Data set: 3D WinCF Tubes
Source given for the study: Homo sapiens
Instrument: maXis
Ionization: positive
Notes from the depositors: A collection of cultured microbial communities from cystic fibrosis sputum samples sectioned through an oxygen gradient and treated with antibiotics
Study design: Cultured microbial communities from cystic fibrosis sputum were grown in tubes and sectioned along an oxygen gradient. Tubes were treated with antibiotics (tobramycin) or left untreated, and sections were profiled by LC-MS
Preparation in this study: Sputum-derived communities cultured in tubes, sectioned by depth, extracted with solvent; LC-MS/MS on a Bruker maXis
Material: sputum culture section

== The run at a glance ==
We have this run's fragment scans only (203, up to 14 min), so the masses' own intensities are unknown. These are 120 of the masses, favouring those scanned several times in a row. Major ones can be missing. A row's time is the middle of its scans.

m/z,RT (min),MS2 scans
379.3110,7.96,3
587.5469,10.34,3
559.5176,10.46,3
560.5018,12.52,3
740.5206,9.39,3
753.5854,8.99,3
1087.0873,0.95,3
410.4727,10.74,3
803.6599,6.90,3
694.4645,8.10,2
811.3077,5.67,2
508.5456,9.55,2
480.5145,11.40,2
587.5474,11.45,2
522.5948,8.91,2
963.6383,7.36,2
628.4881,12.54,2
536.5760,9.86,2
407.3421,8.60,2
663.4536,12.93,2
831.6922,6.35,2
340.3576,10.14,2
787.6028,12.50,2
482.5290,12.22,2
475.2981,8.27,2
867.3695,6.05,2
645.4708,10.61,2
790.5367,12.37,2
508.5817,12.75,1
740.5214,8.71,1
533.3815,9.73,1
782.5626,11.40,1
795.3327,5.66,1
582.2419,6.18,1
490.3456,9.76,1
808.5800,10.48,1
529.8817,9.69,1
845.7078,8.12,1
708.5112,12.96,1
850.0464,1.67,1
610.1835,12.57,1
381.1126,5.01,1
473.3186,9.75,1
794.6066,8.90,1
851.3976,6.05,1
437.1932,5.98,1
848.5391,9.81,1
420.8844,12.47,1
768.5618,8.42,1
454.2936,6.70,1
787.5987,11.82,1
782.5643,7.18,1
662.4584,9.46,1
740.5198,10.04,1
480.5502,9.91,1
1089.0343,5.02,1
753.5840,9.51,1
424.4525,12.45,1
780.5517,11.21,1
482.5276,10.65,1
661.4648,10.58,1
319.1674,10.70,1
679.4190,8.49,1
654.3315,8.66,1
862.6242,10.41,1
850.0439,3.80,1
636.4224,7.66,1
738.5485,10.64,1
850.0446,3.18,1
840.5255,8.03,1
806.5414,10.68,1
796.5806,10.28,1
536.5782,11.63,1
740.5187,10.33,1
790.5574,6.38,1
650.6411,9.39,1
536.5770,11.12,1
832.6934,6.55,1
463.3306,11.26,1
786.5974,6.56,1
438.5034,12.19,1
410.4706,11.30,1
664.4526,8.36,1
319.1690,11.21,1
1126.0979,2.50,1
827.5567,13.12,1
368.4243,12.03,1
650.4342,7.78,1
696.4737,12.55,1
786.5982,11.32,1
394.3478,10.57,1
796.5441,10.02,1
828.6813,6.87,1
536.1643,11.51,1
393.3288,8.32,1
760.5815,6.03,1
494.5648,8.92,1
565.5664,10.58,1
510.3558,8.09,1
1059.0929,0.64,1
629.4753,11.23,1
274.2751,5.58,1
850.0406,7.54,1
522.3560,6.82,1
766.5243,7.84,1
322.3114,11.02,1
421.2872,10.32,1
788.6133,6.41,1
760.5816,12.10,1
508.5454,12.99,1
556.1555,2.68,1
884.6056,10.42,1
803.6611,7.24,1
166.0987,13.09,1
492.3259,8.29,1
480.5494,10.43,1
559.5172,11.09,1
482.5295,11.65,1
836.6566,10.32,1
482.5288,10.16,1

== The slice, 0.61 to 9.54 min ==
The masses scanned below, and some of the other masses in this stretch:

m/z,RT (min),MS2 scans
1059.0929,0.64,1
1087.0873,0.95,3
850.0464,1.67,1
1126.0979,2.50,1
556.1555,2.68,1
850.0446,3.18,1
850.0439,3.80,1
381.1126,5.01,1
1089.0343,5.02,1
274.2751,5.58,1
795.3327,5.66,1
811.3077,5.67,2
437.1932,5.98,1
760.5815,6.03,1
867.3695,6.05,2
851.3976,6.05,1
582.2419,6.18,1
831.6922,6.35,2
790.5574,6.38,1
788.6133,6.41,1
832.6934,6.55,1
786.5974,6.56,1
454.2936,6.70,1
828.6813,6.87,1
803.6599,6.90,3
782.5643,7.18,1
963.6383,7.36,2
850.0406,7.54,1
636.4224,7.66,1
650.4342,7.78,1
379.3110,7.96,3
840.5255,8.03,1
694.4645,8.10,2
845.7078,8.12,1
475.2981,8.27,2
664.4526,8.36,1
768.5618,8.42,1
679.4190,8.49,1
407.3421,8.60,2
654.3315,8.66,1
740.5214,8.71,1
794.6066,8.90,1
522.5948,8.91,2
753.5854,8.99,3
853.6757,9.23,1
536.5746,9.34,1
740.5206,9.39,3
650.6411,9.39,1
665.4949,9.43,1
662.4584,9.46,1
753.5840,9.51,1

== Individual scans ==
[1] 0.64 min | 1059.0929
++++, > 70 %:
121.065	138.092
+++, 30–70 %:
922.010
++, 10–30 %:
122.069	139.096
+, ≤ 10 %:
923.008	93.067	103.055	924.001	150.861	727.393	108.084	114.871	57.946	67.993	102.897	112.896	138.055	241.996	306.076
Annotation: Low-mass fragments fit 138.092 C8H12NO+, 121.065 C8H9O+, 103.055 C8H7+.

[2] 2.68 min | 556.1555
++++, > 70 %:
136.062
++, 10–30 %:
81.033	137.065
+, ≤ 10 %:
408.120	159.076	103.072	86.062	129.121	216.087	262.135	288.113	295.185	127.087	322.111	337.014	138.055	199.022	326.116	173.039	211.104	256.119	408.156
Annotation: Assigned ions: 159.076 C6H11N2O3+, 81.033 C5H5O+. Best ion formula, uncertain: C20H27N7O10P+.
Candidates for C20H26N7O10P [M+H]+, with the chance of each:
Cc1cn(C2CC(OP(=O)(O)OCC3OC(n4cnc5c(N)ncnc54)CC3O)C(CO)O2)c(=O)[nH]c1=O: 0.44
none of these: 0.56

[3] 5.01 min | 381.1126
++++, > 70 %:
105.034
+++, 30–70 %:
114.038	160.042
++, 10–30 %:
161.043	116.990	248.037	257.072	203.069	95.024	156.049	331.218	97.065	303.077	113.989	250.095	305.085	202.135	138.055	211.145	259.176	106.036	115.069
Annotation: Low-mass fragments fit 138.055 C7H8NO2+. Tentative formulas, best first: C17H21N2O6S+ 0.08.

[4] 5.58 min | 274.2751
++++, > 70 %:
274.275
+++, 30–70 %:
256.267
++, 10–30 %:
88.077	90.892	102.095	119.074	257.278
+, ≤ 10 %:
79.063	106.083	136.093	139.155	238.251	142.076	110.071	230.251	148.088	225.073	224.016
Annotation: Ion formula C16H36NO2+; adduct and structure open. A better scan would help confirm this.

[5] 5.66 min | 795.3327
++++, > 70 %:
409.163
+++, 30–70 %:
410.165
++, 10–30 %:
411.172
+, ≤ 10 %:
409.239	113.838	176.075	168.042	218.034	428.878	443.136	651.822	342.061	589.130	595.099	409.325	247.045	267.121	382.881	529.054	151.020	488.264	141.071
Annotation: Best ion formula, uncertain: C44H52NaO12+. Another ion of the same compound would help confirm this.

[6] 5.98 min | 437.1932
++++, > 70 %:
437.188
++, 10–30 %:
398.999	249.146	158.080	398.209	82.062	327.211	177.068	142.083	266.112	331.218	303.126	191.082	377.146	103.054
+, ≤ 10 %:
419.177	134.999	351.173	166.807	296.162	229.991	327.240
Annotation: Best ion formula, uncertain: C24H30NaO6+. A better scan would help confirm this.

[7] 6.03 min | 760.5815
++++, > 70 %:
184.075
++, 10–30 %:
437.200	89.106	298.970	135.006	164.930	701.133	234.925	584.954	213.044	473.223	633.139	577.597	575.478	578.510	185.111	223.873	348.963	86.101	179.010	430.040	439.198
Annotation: Fragment formulas: 578.510 C36H68NO4+, 575.478 C33H68O5P+, 179.010 C5H8O5P+. Likely formula C42H82NO8P ([M+H]+, ion C42H83NO8P+). Much of the strong signal is not assigned to this ion.

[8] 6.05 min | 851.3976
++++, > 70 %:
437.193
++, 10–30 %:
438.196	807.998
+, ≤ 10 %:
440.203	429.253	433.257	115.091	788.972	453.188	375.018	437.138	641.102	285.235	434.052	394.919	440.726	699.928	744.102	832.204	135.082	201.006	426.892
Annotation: Best ion formula, uncertain: C48H60NaO12+. A better scan would help confirm this.

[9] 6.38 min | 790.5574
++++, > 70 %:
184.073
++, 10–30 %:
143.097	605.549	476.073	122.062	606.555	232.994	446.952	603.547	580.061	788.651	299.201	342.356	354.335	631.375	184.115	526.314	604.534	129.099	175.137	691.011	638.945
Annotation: Peaks explained: 606.555 C35H77NO4P+, 605.549 C39H73O4+, 603.547 C36H76O4P+, 526.314 C24H49NO9P+, 354.335 C22H44NO2+, 299.201 C20H27O2+. Best ion formula, uncertain: C42H81NO10P+.

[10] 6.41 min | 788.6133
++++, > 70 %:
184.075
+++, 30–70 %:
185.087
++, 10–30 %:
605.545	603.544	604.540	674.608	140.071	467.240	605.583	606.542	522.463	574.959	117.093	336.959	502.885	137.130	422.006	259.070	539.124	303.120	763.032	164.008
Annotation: Best ion formula, uncertain: C44H87NO8P+.

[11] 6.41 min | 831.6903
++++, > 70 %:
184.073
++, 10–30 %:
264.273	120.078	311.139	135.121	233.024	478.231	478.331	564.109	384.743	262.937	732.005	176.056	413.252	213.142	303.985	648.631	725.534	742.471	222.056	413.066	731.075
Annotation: Best ion formula, uncertain: C47H96N2O7P+. A better scan would help confirm this.

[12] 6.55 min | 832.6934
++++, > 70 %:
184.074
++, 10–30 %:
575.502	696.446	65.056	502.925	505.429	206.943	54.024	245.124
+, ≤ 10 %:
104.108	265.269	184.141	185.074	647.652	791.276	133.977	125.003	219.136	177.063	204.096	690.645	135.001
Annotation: A weak lead: SM 42:0;O4, C47H97N2O8P, [M+H-H2O]+. What was isolated is the M+1 isotope of that ion.

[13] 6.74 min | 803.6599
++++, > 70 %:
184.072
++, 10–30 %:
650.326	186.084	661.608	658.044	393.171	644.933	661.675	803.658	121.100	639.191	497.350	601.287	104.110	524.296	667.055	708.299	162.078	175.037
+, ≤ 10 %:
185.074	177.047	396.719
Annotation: Best ion formula, uncertain: C45H92N2O7P+. A better scan would help confirm this.

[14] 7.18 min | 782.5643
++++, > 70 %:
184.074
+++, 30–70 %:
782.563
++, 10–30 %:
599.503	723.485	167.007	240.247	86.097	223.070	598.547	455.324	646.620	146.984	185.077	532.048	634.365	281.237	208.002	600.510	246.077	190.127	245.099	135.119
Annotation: Mass differences fit C3H9N to 723.485. Likely the lipid PC 36:4 (C44H80NO8P, [M+H]+). A better scan would help confirm this.

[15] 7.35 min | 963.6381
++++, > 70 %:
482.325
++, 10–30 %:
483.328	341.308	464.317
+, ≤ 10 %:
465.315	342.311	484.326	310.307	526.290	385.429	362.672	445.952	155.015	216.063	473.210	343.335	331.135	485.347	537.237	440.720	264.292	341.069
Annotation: Best ion formula, uncertain: C46H97N2O14P2+. A better scan would help confirm this.

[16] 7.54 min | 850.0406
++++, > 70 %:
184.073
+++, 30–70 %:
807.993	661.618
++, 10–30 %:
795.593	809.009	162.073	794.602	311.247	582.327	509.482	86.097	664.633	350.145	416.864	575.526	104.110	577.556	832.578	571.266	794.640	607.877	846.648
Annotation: Mass differences fit C3H6 to 807.993. Low-mass fragments fit 86.097 C5H12N+.

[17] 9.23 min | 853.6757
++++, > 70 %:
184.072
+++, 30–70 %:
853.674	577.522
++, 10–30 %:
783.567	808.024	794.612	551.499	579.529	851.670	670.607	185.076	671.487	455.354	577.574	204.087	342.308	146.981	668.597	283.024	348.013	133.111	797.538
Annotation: Best ion formula, uncertain: C49H94N2O7P+. A better scan would help confirm this.

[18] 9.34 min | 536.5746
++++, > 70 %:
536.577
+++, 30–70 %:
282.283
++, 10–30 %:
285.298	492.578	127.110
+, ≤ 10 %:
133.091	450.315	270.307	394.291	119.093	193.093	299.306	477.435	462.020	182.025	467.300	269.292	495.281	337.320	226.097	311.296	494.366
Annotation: Best ion formula, uncertain: C36H74NO+. A better scan would help confirm this.

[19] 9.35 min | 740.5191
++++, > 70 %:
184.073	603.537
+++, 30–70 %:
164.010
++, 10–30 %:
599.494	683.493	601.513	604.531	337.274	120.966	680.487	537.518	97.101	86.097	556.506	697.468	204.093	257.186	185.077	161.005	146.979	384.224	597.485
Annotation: Mass differences fit C2H8NO4P to 599.494. Fragment formulas: 683.493 C39H72O7P+, 604.531 C38H70NO4+, 603.537 C39H71O4+, 164.010 C4H7NO4P+. Best ion formula, uncertain: C41H75NO8P+.

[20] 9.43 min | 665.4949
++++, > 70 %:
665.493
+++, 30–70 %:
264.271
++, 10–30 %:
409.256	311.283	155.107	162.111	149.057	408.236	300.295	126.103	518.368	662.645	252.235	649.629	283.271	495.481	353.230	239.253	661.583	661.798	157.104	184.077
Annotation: Best ion formula, uncertain: C35H71NO8P+. What was isolated is the M+1 isotope of that ion.

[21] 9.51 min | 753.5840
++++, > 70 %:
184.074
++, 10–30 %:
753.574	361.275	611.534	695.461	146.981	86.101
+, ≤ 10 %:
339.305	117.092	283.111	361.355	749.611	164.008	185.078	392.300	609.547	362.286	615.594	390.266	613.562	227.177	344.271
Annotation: Best ion formula, uncertain: C41H83N2NaO6P+. Another ion of the same compound would help confirm this.

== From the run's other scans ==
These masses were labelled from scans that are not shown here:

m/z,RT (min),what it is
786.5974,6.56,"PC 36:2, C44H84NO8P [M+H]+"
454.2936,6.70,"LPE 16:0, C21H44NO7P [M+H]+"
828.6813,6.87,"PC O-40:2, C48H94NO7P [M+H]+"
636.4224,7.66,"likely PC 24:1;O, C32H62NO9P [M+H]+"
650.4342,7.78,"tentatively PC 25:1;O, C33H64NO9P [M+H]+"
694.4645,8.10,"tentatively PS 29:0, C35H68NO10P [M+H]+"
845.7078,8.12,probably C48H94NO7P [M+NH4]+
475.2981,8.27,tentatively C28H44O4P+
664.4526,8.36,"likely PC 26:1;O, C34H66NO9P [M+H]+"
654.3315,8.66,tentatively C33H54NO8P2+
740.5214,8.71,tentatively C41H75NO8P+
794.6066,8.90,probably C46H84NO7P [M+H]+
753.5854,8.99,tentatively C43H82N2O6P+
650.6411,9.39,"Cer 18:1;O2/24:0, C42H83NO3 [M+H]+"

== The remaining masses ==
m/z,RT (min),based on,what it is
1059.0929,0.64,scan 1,unknown
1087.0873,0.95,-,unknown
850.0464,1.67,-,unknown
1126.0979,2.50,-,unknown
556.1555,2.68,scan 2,tentatively C20H27N7O10P+
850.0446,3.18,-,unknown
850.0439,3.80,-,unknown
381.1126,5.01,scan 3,unknown
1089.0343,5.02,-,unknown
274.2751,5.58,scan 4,probably C16H36NO2+
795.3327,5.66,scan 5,tentatively C44H52NaO12+
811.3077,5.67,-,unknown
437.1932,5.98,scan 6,tentatively C24H30NaO6+
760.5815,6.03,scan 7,probably C42H82NO8P [M+H]+ (the spectrum may be mixed)
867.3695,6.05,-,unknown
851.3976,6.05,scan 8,tentatively C48H60NaO12+
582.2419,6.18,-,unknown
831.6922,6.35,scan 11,tentatively C47H96N2O7P+
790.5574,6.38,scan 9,tentatively C42H81NO10P+
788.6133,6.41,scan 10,tentatively C44H87NO8P+
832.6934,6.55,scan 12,perhaps an isotope peak of C47H96N2O7P+
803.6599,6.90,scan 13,tentatively C45H92N2O7P+
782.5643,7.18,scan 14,"likely PC 36:4, C44H80NO8P [M+H]+"
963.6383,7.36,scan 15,tentatively C46H97N2O14P2+
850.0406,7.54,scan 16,unknown
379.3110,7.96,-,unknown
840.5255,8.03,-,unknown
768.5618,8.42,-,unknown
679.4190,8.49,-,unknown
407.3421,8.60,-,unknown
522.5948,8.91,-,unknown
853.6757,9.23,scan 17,tentatively C49H94N2O7P+
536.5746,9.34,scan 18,tentatively C36H74NO+
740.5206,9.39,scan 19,tentatively C41H75NO8P+
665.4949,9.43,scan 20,perhaps an isotope peak of C35H71NO8P+
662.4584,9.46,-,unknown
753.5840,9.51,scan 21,tentatively C41H83N2NaO6P+